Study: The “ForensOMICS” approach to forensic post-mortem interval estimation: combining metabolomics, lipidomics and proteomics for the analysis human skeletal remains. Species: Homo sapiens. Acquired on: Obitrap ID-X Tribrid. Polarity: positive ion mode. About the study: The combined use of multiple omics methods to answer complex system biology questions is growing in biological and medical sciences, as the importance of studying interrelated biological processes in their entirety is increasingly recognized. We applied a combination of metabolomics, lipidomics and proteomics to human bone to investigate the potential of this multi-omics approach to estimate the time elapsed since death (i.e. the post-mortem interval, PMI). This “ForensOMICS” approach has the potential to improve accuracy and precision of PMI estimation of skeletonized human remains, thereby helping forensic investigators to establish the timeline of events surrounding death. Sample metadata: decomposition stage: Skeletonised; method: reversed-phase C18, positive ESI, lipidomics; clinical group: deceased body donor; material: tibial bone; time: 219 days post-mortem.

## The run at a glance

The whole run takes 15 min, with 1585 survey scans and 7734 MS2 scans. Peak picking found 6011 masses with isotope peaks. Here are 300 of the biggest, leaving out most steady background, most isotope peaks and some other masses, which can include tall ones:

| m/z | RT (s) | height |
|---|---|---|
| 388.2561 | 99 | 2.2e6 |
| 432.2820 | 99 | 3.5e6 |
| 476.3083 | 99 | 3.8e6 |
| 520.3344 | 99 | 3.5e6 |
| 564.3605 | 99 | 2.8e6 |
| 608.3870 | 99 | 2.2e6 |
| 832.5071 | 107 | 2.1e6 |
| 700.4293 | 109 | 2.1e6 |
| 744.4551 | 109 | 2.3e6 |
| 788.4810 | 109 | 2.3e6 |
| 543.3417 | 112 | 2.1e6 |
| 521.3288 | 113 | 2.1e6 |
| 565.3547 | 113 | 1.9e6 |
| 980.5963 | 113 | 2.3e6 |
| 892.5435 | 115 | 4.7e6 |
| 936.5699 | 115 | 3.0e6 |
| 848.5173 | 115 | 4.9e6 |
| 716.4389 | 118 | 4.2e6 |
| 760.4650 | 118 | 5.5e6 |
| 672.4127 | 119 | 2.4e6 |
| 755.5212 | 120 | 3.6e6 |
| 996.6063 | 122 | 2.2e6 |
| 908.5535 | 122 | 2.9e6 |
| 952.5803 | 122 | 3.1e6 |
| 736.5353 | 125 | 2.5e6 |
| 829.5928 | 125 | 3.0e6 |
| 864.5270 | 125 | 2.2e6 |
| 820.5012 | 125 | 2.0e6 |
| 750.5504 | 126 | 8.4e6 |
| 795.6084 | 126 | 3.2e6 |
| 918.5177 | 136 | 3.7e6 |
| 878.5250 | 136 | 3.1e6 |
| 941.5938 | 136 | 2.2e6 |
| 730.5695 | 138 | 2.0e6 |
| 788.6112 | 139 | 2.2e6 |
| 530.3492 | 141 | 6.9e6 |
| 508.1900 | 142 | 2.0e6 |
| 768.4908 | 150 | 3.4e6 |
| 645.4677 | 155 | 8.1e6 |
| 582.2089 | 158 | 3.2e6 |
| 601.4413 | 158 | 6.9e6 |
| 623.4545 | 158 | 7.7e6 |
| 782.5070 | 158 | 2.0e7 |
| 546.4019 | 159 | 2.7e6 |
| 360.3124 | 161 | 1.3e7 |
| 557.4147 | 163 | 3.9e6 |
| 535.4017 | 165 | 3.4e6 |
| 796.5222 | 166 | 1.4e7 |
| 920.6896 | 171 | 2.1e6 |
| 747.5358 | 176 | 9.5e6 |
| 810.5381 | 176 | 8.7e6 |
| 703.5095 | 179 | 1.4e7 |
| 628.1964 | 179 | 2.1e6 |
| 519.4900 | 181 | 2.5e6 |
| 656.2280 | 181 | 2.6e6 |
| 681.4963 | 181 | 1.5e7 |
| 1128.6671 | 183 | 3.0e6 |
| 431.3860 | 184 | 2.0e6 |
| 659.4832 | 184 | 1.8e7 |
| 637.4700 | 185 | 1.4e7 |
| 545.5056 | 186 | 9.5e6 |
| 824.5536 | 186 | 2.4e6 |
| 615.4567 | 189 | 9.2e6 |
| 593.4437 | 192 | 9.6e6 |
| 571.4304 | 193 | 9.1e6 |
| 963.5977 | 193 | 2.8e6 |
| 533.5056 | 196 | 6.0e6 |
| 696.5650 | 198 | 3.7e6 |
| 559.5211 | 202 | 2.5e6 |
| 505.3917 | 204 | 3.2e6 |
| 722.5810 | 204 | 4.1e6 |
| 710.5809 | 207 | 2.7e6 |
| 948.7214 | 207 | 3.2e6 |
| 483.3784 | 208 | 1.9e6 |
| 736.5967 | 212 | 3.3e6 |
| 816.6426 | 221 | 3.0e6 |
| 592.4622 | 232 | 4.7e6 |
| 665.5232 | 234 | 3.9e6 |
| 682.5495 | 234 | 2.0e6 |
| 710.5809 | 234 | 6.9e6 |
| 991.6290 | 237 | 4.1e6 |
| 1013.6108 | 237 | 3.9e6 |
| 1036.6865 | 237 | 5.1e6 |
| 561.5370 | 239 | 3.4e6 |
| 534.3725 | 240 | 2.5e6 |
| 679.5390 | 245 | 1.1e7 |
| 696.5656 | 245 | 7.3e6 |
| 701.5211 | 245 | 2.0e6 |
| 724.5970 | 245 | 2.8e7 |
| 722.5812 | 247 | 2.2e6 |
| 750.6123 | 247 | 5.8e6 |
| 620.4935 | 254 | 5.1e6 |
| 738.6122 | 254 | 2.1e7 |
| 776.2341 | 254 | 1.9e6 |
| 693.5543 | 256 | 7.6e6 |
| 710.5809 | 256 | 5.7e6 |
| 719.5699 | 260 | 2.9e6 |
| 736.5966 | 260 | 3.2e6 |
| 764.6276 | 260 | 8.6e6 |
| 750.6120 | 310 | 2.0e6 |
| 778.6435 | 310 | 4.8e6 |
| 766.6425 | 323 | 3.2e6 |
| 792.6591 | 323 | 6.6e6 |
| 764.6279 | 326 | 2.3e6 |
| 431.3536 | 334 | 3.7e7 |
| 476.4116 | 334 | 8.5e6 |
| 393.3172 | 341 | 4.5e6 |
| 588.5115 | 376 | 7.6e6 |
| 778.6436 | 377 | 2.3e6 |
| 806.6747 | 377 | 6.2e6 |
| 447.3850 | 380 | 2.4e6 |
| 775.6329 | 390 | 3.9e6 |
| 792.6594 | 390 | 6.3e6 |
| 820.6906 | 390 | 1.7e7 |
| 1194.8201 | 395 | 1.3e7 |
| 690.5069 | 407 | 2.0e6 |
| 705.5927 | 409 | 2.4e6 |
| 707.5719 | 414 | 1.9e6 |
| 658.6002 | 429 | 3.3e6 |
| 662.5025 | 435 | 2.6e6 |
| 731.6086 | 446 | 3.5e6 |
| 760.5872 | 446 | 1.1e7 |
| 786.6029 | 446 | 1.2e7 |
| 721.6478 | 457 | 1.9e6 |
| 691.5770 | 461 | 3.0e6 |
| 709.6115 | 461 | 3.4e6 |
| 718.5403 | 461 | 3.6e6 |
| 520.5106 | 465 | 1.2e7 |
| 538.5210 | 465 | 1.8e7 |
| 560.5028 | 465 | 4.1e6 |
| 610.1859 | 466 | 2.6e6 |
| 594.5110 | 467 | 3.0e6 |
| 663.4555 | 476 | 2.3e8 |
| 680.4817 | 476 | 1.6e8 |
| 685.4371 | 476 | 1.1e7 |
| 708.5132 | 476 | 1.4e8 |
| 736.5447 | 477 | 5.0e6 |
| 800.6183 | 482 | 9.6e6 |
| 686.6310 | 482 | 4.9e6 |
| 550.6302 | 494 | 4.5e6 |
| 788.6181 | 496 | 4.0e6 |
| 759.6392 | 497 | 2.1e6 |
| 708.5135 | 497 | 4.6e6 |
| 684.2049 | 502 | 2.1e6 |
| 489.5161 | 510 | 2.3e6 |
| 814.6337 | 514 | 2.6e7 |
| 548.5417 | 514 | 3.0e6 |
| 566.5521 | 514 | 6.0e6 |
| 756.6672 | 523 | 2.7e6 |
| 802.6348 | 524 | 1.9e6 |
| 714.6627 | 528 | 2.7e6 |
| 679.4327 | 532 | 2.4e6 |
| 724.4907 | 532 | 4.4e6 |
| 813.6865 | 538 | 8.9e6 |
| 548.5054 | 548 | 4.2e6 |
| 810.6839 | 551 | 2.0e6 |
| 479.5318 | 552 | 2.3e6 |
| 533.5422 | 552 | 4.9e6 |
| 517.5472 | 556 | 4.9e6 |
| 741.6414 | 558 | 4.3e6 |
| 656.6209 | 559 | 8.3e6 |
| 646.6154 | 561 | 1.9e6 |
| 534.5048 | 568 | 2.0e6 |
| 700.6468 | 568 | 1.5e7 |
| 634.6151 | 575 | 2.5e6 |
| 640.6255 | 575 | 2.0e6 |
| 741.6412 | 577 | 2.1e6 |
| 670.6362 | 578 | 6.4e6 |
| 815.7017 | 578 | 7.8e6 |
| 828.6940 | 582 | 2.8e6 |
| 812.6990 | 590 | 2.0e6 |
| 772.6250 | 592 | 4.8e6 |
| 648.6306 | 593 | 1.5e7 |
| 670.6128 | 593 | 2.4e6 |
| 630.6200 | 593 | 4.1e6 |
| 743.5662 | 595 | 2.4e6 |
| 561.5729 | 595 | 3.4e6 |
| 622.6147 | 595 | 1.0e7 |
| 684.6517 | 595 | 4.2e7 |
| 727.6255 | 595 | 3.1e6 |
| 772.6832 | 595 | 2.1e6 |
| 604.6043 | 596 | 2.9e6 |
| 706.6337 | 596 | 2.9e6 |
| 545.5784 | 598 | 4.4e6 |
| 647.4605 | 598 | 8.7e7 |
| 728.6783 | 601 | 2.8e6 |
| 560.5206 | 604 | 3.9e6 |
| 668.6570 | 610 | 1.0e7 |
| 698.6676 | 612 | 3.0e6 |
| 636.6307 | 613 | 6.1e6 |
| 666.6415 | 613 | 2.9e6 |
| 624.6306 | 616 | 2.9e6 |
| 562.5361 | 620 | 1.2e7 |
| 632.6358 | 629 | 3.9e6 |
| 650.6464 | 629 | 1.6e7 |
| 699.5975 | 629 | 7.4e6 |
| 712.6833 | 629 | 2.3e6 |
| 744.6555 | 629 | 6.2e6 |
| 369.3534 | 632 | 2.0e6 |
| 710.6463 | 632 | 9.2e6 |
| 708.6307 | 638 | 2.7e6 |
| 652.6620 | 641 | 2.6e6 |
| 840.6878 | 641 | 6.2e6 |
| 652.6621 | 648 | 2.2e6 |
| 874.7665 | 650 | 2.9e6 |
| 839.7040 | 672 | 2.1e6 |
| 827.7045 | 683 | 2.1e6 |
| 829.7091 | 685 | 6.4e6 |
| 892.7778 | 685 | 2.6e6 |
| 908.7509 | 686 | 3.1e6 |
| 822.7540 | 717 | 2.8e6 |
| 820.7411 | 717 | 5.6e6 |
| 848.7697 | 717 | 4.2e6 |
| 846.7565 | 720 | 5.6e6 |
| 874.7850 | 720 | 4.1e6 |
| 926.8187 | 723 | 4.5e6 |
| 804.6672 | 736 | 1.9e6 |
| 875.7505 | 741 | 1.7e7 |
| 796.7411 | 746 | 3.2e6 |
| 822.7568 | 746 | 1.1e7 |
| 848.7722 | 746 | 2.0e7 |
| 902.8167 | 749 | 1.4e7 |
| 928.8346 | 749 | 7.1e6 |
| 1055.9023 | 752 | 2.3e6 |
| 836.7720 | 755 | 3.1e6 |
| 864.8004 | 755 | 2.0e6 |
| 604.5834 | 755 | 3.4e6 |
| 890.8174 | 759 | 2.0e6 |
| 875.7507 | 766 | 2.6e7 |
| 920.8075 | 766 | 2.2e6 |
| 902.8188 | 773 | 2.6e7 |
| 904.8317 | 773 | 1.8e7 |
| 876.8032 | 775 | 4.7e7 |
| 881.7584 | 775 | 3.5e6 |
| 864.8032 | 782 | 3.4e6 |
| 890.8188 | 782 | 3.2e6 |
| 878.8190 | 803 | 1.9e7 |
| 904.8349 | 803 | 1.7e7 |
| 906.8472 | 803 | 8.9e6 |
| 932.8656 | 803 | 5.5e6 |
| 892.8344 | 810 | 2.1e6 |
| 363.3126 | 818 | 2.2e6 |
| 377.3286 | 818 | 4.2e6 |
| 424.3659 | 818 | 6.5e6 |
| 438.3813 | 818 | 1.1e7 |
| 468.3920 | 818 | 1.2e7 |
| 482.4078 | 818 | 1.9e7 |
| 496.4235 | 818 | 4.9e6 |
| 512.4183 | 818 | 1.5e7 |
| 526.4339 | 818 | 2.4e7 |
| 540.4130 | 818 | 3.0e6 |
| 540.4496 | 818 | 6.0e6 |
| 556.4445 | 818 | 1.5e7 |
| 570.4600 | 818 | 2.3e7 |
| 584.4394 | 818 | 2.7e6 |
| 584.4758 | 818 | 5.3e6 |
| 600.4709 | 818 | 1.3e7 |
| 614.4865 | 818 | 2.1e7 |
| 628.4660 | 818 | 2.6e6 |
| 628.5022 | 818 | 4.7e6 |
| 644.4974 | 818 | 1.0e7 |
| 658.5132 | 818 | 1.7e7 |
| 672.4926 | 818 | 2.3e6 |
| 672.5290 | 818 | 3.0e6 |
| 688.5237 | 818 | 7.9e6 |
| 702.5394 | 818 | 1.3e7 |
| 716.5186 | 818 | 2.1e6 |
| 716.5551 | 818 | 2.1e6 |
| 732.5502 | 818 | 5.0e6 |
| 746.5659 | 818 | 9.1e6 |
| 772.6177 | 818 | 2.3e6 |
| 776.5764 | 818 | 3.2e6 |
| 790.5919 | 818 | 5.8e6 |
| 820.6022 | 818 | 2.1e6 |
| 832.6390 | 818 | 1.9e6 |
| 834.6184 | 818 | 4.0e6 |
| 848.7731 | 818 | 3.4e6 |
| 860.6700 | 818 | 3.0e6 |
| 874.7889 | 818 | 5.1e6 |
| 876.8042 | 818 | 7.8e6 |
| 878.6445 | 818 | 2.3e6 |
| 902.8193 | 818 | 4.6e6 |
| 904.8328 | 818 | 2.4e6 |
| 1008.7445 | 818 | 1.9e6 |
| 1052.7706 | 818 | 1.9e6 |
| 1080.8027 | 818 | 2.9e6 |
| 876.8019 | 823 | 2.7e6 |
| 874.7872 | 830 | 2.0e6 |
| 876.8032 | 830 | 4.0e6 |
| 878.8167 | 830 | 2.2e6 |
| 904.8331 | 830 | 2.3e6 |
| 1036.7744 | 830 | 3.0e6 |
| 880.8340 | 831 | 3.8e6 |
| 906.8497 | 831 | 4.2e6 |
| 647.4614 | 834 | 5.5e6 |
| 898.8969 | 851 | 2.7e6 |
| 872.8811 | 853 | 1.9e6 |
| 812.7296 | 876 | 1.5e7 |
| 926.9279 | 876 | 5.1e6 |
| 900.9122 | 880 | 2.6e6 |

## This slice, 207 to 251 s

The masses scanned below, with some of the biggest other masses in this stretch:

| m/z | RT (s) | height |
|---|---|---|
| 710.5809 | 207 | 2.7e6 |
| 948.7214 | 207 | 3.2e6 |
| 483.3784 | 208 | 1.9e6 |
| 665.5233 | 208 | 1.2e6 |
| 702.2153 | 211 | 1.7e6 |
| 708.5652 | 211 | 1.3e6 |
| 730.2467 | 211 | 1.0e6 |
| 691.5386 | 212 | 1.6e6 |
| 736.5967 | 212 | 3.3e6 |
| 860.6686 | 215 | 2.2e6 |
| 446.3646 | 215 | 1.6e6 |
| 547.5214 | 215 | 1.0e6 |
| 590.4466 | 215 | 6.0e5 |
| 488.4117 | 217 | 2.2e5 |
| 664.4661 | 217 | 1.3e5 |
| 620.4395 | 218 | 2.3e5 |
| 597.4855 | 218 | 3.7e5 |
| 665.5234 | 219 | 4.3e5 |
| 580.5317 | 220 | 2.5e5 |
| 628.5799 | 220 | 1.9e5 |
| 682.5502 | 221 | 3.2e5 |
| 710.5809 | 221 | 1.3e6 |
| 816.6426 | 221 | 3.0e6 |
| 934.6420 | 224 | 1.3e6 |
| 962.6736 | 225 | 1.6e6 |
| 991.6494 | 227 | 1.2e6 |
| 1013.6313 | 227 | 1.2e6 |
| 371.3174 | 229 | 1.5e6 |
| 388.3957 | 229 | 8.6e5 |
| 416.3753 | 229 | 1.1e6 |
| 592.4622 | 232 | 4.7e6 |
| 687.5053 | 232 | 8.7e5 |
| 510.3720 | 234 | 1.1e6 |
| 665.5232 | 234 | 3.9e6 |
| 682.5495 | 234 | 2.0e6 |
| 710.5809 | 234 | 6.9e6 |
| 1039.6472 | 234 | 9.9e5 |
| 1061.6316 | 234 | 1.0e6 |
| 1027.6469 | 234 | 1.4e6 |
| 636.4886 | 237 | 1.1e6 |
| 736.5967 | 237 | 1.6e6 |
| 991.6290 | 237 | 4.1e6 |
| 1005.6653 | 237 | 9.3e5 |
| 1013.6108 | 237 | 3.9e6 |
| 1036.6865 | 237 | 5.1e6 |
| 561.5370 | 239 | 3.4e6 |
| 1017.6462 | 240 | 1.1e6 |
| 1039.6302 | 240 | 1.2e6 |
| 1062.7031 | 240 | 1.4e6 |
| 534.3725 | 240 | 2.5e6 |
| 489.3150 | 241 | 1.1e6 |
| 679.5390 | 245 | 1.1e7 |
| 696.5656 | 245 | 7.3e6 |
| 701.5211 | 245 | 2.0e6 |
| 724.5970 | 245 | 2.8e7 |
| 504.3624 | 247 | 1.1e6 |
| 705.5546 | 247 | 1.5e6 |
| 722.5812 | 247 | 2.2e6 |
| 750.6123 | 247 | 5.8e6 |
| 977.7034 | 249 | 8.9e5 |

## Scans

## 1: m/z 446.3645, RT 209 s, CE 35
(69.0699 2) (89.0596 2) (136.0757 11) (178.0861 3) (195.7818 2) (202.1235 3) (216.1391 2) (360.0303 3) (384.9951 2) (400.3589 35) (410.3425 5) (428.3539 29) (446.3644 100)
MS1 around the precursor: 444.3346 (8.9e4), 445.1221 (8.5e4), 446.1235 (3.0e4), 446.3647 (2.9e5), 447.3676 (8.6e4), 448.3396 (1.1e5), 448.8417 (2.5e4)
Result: Ion C28H48NO3+; neutral C28H47NO3, RDBE 6; structure open.
Assigned peaks:
- 446.3644 = C28H48NO3+ (precursor)
- 428.3539 = C28H46NO2+ loss of H2O
- 410.3425 = C28H44NO+ loss of 2 H2O
- 400.3589 = C27H46NO+ loss of CH2O2
- 216.1391 = C14H18NO+
- 202.1235 = C13H16NO+
- 178.0861 = C10H12NO2+
- 136.0757 = C8H10NO+
- 69.0699 = C5H9+

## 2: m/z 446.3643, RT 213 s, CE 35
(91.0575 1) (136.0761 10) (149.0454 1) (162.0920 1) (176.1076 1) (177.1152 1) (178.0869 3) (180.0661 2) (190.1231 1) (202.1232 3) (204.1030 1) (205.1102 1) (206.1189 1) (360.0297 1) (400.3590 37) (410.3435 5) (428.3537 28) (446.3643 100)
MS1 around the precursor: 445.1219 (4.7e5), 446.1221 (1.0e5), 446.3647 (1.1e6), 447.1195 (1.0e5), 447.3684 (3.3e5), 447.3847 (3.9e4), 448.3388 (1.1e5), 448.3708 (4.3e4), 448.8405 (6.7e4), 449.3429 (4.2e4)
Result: Formula C28H47NO3 ([M+H]+), rings plus double bonds: 6. No structure assigned.
Assigned peaks:
- 446.3643 = C28H48NO3+ (precursor)
- 428.3537 = C28H46NO2+ loss of H2O
- 410.3435 = C28H44NO+ loss of 2 H2O
- 400.3590 = C27H46NO+ loss of CH2O2
- 202.1232 = C13H16NO+
- 180.0661 = C9H10NO3+
- 178.0869 = C10H12NO2+
- 136.0761 = C8H10NO+

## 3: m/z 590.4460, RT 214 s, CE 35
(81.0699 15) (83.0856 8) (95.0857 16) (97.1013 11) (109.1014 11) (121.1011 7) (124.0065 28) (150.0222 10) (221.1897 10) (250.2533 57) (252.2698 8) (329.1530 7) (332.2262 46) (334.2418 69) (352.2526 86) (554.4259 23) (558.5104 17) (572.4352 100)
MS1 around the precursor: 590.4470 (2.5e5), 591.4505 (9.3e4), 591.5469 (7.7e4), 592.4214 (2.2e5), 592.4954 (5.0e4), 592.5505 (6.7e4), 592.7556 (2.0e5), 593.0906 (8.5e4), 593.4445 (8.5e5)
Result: Likely formula C32H63NO6S ([M+H]+, ion C32H64NO6S+). Confidence 0.96. Class: Fatty Acyls.
Ranked candidates for C32H63NO6S [M+H]+:
- CC(C)CCCCCCCCCCCC(O)C(CS(=O)(=O)O)NC(=O)C(=O)CCCCCCCCCCC(C)C, p=19%
- CCCCCC=CCCCCCCC(O)C(=O)NC(CS(=O)(=O)O)C(O)CCCCCCCCCCCCCC, p=9%
- none of these, p=72%
Assigned peaks:
- 572.4352 = C32H62NO5S+ loss of H2O
- 554.4259 = C32H60NO4S+ loss of 2 H2O
- 352.2526 = C17H38NO4S+
- 334.2418 = C17H36NO3S+
- 332.2262 = C17H34NO3S+
- 252.2698 = C17H34N+
- 250.2533 = C17H32N+
- 221.1897 = C15H25O+
- 150.0222 = C4H8NO3S+
- 124.0065 = C2H6NO3S+
- 121.1011 = C9H13+
- 109.1014 = C8H13+
- 97.1013 = C7H13+
- 95.0857 = C7H11+
- 83.0856 = C6H11+
- 81.0699 = C6H9+

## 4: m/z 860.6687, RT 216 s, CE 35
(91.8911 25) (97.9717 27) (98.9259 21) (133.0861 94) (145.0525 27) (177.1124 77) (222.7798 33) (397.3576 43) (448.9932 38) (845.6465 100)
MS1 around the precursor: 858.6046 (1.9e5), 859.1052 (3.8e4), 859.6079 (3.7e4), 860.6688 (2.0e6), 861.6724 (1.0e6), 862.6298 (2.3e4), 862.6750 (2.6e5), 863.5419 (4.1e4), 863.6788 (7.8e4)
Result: Ion formula probably C44H94NO14+. This scan alone may not settle the call.

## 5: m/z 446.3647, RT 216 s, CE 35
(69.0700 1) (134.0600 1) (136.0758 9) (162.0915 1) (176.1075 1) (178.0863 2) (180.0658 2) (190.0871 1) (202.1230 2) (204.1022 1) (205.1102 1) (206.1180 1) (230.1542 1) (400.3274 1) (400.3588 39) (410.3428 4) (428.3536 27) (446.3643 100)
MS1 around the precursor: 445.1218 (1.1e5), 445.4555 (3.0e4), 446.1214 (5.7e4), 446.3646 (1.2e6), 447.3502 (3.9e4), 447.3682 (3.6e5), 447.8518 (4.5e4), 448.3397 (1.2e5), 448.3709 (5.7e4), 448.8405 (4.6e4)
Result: The ion is best explained as C28H48NO3+.
Assigned peaks:
- 446.3643 = C28H48NO3+ (precursor)
- 428.3536 = C28H46NO2+ loss of H2O
- 410.3428 = C28H44NO+ loss of 2 H2O
- 400.3588 = C27H46NO+ loss of CH2O2
- 202.1230 = C13H16NO+
- 180.0658 = C9H10NO3+
- 178.0863 = C10H12NO2+
- 136.0758 = C8H10NO+

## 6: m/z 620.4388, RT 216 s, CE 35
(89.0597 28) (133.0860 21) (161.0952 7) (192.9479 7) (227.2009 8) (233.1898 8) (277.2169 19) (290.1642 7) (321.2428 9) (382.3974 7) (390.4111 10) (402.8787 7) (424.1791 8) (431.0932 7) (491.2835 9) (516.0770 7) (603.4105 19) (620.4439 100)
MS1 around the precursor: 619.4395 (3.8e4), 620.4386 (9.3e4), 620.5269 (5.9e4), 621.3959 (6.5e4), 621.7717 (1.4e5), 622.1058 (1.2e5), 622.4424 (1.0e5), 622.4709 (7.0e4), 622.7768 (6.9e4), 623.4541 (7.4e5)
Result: Mass differences fit NH3 to 603.4105. By mass alone: 89.0597 C4H9O2+. Possible markers: 89.0597 (polyethylene glycol unit).

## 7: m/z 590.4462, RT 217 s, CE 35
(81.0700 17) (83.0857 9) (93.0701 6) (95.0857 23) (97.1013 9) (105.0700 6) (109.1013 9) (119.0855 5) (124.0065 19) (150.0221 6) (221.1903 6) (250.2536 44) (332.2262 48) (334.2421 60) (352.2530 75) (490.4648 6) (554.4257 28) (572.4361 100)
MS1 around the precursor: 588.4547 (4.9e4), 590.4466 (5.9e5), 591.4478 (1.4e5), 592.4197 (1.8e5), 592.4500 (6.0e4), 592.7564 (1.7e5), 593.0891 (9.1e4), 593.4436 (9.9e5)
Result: Likely formula C32H63NO6S ([M+H]+, ion C32H64NO6S+). Confidence 0.95. Class: Fatty Acyls.
Ranked candidates for C32H63NO6S [M+H]+:
- CC(C)CCCCCCCCCCCC(O)C(CS(=O)(=O)O)NC(=O)C(=O)CCCCCCCCCCC(C)C, p=19%
- CCCCCC=CCCCCCCC(O)C(=O)NC(CS(=O)(=O)O)C(O)CCCCCCCCCCCCCC, p=9%
- none of these, p=72%
Assigned peaks:
- 572.4361 = C32H62NO5S+ loss of H2O
- 554.4257 = C32H60NO4S+ loss of 2 H2O
- 352.2530 = C17H38NO4S+
- 334.2421 = C17H36NO3S+
- 332.2262 = C17H34NO3S+
- 250.2536 = C17H32N+
- 221.1903 = C15H25O+
- 150.0221 = C4H8NO3S+
- 124.0065 = C2H6NO3S+
- 119.0855 = C9H11+
- 109.1013 = C8H13+
- 105.0700 = C8H9+
- 97.1013 = C7H13+
- 95.0857 = C7H11+
- 93.0701 = C7H9+
- 83.0857 = C6H11+
- 81.0700 = C6H9+

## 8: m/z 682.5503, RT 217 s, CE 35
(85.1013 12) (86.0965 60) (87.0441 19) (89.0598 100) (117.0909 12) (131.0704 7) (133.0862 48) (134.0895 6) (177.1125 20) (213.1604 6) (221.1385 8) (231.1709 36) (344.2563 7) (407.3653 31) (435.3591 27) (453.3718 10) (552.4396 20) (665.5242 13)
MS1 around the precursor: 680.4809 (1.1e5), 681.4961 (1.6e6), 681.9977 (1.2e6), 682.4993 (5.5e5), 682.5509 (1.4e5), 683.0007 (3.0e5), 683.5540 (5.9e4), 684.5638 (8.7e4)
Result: Ion formula probably C37H72N5O6+. Confidence 0.57. The spectrum may be mixed.
Assigned peaks:
- 665.5242 = C37H69N4O6+ loss of NH3
- 435.3591 = C26H47N2O3+
- 231.1709 = C11H23N2O3+
- 213.1604 = C11H21N2O2+
- 131.0704 = C6H11O3+
- 117.0909 = C6H13O2+
- 87.0441 = C4H7O2+
- 86.0965 = C5H12N+
- 85.1013 = C6H13+

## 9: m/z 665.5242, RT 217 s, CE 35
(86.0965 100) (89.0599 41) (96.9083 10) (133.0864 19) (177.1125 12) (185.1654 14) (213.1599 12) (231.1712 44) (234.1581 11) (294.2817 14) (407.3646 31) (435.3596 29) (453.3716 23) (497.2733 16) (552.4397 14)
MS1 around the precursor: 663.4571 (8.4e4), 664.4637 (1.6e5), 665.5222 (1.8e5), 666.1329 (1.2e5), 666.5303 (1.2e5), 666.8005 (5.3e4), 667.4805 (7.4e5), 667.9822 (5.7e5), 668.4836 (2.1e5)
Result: Ion formula probably C37H69N4O6+. Confidence 0.57.
Assigned peaks:
- 435.3596 = C26H47N2O3+
- 407.3646 = C25H47N2O2+
- 231.1712 = C11H23N2O3+
- 213.1599 = C11H21N2O2+
- 185.1654 = C10H21N2O+
- 86.0965 = C5H12N+

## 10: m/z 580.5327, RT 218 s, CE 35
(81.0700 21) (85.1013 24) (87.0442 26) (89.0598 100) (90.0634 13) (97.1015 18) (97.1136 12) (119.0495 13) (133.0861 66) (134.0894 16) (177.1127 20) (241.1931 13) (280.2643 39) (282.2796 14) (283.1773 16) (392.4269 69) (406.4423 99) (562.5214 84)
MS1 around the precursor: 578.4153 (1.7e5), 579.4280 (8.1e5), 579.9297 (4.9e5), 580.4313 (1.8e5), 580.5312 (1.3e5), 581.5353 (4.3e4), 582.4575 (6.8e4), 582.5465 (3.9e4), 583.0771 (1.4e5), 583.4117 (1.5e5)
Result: Ion formula probably C36H70NO4+. Confidence 0.60. The spectrum may be mixed.
Assigned peaks:
- 562.5214 = C36H68NO3+ loss of H2O
- 406.4423 = C28H56N+ loss of C8H14O4
- 282.2796 = C18H36NO+
- 280.2643 = C18H34NO+
- 119.0495 = C8H7O+
- 97.1015 = C7H13+
- 87.0442 = C4H7O2+
- 85.1013 = C6H13+
- 81.0700 = C6H9+

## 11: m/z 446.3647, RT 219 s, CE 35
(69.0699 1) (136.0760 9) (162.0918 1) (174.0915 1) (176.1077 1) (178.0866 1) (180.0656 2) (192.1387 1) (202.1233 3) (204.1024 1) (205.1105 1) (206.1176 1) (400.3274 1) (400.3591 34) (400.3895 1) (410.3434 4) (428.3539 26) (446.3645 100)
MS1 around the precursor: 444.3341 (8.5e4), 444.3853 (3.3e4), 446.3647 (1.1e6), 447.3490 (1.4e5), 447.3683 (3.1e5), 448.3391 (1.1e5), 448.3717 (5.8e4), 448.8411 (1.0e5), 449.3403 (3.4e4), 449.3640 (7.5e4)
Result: Formula only (level 4): ion C28H48NO3+; adduct uncertain.
Assigned peaks:
- 446.3645 = C28H48NO3+ (precursor)
- 428.3539 = C28H46NO2+ loss of H2O
- 410.3434 = C28H44NO+ loss of 2 H2O
- 400.3591 = C27H46NO+ loss of CH2O2
- 202.1233 = C13H16NO+
- 180.0656 = C9H10NO3+
- 176.1077 = C11H14NO+
- 136.0760 = C8H10NO+

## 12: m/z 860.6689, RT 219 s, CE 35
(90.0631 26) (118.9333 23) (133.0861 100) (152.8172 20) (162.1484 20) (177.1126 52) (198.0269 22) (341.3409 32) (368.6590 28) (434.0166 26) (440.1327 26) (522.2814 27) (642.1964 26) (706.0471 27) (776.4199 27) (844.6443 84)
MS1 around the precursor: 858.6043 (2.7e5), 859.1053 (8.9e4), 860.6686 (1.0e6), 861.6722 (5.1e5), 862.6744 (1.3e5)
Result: Ion formula probably C44H94NO14+. This scan alone may not settle the call.

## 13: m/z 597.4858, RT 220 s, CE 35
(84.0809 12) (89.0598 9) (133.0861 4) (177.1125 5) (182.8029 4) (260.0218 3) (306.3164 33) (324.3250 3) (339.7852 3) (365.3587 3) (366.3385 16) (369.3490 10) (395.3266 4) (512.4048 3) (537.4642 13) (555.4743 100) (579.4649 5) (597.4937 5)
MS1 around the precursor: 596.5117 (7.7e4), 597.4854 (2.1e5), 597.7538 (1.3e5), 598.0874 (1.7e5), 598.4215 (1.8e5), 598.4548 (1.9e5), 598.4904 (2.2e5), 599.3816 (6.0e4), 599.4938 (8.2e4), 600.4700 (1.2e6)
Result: Mass differences fit C2H2O to 555.4743. By mass alone: 89.0598 C4H9O2+, 84.0809 C5H10N+. The spectrum may be mixed.

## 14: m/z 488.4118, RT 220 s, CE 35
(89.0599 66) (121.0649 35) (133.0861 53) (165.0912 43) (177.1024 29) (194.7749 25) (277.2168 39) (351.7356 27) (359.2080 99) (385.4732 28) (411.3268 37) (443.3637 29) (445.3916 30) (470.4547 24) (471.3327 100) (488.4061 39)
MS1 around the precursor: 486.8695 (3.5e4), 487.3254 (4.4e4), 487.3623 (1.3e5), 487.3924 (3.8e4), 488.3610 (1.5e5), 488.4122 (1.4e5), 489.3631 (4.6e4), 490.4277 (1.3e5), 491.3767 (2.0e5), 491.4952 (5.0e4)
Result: By mass alone: 121.0649 C8H9O+, 89.0599 C4H9O2+. Possible markers: 89.0599 (polyethylene glycol unit). The spectrum may be mixed.

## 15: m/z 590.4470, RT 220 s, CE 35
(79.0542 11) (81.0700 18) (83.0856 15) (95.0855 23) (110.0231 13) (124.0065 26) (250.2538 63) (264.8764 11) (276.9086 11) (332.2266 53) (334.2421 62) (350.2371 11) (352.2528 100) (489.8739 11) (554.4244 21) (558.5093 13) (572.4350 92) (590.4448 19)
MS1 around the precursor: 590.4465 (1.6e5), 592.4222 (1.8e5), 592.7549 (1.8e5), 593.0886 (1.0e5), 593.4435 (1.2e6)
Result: Likely formula C32H63NO6S ([M+H]+, ion C32H64NO6S+). Confidence 0.94. Class: Fatty Acyls.
Ranked candidates for C32H63NO6S [M+H]+:
- CC(C)CCCCCCCCCCCC(O)C(CS(=O)(=O)O)NC(=O)C(=O)CCCCCCCCCCC(C)C, p=19%
- CCCCCC=CCCCCCCC(O)C(=O)NC(CS(=O)(=O)O)C(O)CCCCCCCCCCCCCC, p=9%
- none of these, p=72%
Assigned peaks:
- 590.4448 = C32H64NO6S+ (precursor)
- 572.4350 = C32H62NO5S+ loss of H2O
- 554.4244 = C32H60NO4S+ loss of 2 H2O
- 352.2528 = C17H38NO4S+
- 350.2371 = C17H36NO4S+
- 334.2421 = C17H36NO3S+
- 332.2266 = C17H34NO3S+
- 250.2538 = C17H32N+
- 124.0065 = C2H6NO3S+
- 110.0231 = C5H4NO2+
- 95.0855 = C7H11+
- 83.0856 = C6H11+
- 81.0700 = C6H9+
- 79.0542 = C6H7+

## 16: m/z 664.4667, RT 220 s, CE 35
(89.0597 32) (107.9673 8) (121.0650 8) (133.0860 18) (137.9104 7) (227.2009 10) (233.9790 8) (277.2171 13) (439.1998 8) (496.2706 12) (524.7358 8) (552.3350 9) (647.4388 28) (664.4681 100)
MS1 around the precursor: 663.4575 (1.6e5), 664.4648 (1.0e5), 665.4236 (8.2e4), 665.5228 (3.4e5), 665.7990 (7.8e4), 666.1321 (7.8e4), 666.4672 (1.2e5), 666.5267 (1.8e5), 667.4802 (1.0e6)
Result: Mass differences fit NH3 to 647.4388. By mass alone: 121.0650 C8H9O+, 89.0597 C4H9O2+. Possible markers: 89.0597 (polyethylene glycol unit).

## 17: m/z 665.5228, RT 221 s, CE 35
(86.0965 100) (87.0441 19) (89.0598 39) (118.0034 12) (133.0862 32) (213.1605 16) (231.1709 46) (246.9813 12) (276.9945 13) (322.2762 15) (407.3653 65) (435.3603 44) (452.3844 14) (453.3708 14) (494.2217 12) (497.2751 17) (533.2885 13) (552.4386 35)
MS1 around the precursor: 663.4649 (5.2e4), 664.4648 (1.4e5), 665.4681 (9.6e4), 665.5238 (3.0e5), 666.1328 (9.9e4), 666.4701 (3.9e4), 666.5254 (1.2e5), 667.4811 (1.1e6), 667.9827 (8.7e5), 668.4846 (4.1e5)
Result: Ion formula probably C37H69N4O6+. Confidence 0.57.
Assigned peaks:
- 552.4386 = C31H58N3O5+ loss of C6H11NO
- 453.3708 = C26H49N2O4+
- 452.3844 = C26H50N3O3+
- 231.1709 = C11H23N2O3+
- 213.1605 = C11H21N2O2+
- 87.0441 = C4H7O2+
- 86.0965 = C5H12N+

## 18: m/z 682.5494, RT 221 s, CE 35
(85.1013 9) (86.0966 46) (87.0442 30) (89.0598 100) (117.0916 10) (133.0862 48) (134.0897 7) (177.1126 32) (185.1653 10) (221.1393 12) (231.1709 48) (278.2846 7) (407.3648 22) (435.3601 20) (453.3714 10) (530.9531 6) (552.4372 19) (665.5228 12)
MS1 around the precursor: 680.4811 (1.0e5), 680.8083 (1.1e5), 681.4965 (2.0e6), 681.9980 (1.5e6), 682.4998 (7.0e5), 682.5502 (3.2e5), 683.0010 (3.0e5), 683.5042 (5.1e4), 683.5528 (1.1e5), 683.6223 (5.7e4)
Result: Ion formula probably C37H72N5O6+. Confidence 0.57. The spectrum may be mixed.
Assigned peaks:
- 665.5228 = C37H69N4O6+ loss of NH3
- 552.4372 = C31H58N3O5+ loss of C6H14N2O
- 435.3601 = C26H47N2O3+
- 407.3648 = C25H47N2O2+
- 278.2846 = C19H36N+
- 231.1709 = C11H23N2O3+
- 185.1653 = C10H21N2O+
- 117.0916 = C6H13O2+
- 87.0442 = C4H7O2+
- 86.0966 = C5H12N+
- 85.1013 = C6H13+

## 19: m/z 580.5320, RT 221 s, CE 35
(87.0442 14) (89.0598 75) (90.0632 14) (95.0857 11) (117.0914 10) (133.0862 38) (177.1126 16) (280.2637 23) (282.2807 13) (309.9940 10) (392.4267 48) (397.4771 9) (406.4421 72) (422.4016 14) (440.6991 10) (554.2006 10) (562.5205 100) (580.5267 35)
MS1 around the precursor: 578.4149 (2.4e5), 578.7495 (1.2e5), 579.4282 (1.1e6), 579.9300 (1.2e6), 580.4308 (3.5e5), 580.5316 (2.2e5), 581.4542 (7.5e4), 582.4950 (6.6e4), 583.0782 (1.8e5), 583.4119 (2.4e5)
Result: Ion formula probably C36H70NO4+. Confidence 0.60. The spectrum may be mixed.
Assigned peaks:
- 580.5267 = C36H70NO4+ (precursor)
- 562.5205 = C36H68NO3+ loss of H2O
- 406.4421 = C28H56N+ loss of C8H14O4
- 392.4267 = C27H54N+ loss of C9H16O4
- 280.2637 = C18H34NO+
- 117.0914 = C6H13O2+
- 95.0857 = C7H11+
- 87.0442 = C4H7O2+

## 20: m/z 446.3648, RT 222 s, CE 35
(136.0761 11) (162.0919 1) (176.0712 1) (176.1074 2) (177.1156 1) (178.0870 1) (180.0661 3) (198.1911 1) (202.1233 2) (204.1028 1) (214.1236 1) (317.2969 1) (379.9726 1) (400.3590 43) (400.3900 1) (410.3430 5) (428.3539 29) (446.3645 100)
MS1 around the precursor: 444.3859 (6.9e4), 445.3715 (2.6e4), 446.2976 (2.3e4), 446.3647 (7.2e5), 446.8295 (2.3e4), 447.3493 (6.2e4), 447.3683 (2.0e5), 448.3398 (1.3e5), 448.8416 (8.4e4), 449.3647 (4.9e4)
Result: Formula C28H47NO3 ([M+H]+), rings plus double bonds: 6. No structure assigned.
Assigned peaks:
- 446.3645 = C28H48NO3+ (precursor)
- 428.3539 = C28H46NO2+ loss of H2O
- 410.3430 = C28H44NO+ loss of 2 H2O
- 400.3590 = C27H46NO+ loss of CH2O2
- 202.1233 = C13H16NO+
- 180.0661 = C9H10NO3+
- 136.0761 = C8H10NO+

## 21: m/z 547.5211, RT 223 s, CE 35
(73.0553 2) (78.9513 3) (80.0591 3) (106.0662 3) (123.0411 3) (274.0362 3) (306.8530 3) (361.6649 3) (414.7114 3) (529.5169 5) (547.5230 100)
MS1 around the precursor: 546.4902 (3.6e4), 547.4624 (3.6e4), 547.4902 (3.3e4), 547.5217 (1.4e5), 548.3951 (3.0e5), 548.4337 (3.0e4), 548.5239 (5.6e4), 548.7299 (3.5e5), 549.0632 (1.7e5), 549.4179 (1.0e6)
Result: Ion formula probably C35H67N2O2+. This scan alone may not settle the call.

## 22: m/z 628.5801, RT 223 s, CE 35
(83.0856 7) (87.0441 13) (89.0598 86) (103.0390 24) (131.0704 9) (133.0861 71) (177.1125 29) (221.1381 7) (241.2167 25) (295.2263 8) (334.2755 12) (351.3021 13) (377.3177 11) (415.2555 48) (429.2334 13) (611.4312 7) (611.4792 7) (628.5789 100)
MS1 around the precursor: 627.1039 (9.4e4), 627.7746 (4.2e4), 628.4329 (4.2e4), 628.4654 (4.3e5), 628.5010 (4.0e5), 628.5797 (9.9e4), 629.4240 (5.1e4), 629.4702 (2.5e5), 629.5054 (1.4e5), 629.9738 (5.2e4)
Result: By mass alone: 131.0704 C6H11O3+, 103.0390 C4H7O3+, 89.0598 C4H9O2+, 87.0441 C4H7O2+, 83.0856 C6H11+. Possible markers: 89.0598 (polyethylene glycol unit). The spectrum may be mixed.

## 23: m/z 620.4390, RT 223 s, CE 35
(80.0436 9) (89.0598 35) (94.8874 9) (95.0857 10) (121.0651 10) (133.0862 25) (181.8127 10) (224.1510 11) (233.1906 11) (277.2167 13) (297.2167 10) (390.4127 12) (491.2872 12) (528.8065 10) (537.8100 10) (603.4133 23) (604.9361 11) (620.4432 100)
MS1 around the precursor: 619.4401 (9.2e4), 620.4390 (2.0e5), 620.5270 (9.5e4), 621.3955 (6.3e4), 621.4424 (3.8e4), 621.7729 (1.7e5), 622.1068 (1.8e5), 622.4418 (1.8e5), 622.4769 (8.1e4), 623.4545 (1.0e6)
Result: By mass alone: 121.0651 C8H9O+, 95.0857 C7H11+, 89.0598 C4H9O2+. Possible markers: 89.0598 (polyethylene glycol unit).

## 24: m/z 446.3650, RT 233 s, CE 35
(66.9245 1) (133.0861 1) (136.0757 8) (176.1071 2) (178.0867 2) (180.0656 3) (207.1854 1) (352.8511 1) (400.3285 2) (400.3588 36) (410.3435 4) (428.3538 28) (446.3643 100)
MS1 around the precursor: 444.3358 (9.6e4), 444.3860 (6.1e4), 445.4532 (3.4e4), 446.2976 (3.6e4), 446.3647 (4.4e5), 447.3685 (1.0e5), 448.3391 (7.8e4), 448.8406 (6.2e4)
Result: Ion formula probably C28H48NO3+. This scan alone may not settle the call. Confidence 0.85.
Assigned peaks:
- 446.3643 = C28H48NO3+ (precursor)
- 428.3538 = C28H46NO2+ loss of H2O
- 410.3435 = C28H44NO+ loss of 2 H2O
- 400.3588 = C27H46NO+ loss of CH2O2
- 180.0656 = C9H10NO3+
- 178.0867 = C10H12NO2+
- 176.1071 = C11H14NO+
- 136.0757 = C8H10NO+

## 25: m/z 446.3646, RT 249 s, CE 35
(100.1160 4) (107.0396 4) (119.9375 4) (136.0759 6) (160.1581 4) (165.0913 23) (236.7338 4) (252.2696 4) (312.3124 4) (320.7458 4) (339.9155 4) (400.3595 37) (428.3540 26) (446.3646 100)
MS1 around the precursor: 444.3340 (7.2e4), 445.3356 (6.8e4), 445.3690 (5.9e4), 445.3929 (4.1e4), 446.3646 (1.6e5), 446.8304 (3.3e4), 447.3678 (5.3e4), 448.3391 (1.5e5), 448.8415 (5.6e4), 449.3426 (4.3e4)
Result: The ion is C28H48NO3+.

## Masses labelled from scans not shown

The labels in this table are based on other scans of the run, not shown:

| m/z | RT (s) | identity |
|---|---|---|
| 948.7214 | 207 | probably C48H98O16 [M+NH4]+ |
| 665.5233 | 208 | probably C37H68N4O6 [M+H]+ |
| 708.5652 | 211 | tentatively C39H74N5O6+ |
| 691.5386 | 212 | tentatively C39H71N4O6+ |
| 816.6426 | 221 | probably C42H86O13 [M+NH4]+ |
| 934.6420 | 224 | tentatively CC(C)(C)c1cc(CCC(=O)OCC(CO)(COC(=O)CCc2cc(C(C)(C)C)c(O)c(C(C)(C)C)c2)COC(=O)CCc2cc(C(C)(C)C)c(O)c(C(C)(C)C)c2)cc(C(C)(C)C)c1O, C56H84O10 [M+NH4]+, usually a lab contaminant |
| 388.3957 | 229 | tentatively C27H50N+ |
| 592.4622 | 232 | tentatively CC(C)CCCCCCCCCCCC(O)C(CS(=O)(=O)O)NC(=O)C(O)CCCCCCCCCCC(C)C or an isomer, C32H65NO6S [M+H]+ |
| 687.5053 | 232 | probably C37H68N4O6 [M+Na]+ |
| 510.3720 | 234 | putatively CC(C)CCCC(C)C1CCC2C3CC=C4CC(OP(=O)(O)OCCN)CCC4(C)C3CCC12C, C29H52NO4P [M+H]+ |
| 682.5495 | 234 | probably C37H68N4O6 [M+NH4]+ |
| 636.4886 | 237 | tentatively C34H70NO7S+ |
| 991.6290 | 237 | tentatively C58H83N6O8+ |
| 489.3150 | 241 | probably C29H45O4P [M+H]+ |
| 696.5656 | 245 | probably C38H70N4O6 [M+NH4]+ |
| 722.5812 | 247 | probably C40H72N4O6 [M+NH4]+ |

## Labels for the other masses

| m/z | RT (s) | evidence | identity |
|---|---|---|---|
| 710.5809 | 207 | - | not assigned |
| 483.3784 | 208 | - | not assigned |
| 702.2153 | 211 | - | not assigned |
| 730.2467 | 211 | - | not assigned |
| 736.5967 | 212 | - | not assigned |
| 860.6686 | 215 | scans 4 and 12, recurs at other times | tentatively C44H94NO14+ (perhaps background, or a peak's tail) |
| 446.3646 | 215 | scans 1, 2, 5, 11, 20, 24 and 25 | probably C28H47NO3 [M+H]+ |
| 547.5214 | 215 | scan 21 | tentatively C35H67N2O2+ |
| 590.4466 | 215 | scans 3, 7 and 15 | probably C32H63NO6S [M+H]+ |
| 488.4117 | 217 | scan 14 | not assigned |
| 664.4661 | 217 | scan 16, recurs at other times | not assigned (perhaps background, or a peak's tail) |
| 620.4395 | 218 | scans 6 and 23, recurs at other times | not assigned (perhaps background, or a peak's tail) |
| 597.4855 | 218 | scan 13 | not assigned |
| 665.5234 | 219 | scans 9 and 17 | tentatively C37H69N4O6+ |
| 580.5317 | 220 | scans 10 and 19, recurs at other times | tentatively C36H70NO4+ (the spectrum may be mixed) (perhaps background, or a peak's tail) |
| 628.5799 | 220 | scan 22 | not assigned |
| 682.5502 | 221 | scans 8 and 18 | tentatively C37H72N5O6+ (the spectrum may be mixed) |
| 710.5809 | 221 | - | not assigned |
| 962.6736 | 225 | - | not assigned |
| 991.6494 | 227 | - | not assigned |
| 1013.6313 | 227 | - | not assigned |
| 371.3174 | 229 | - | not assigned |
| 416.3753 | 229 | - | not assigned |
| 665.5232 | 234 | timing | probably [M+H]+ of the molecule that gives 682.5495 (C37H68N4O6) |
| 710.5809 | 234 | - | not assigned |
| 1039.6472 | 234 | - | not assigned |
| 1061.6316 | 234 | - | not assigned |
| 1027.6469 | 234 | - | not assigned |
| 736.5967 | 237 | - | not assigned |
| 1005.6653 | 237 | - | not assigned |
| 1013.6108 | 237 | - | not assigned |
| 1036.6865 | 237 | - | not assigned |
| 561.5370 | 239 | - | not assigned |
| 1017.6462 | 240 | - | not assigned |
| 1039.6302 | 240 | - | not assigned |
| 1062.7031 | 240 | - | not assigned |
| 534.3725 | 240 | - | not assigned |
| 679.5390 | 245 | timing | probably [M+H]+ of the molecule that gives 696.5656 (C38H70N4O6) |
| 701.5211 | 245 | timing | probably [M+Na]+ of the molecule that gives 696.5656 (C38H70N4O6) |
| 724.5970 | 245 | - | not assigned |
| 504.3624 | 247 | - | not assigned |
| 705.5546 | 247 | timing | probably [M+H]+ of the molecule that gives 722.5812 (C40H72N4O6) |
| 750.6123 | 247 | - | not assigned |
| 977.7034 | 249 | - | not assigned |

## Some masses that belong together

- At 234 s, 2 masses probably come from one molecule, C37H68N4O6: 682.5495 [M+NH4]+ and 665.5232 [M+H]+.
- At 245 s, 3 masses probably come from one molecule, C38H70N4O6: 696.5656 [M+NH4]+, 679.5390 [M+H]+ and 701.5211 [M+Na]+.
- At 247 s, 2 masses probably come from one molecule, C40H72N4O6: 722.5812 [M+NH4]+ and 705.5546 [M+H]+.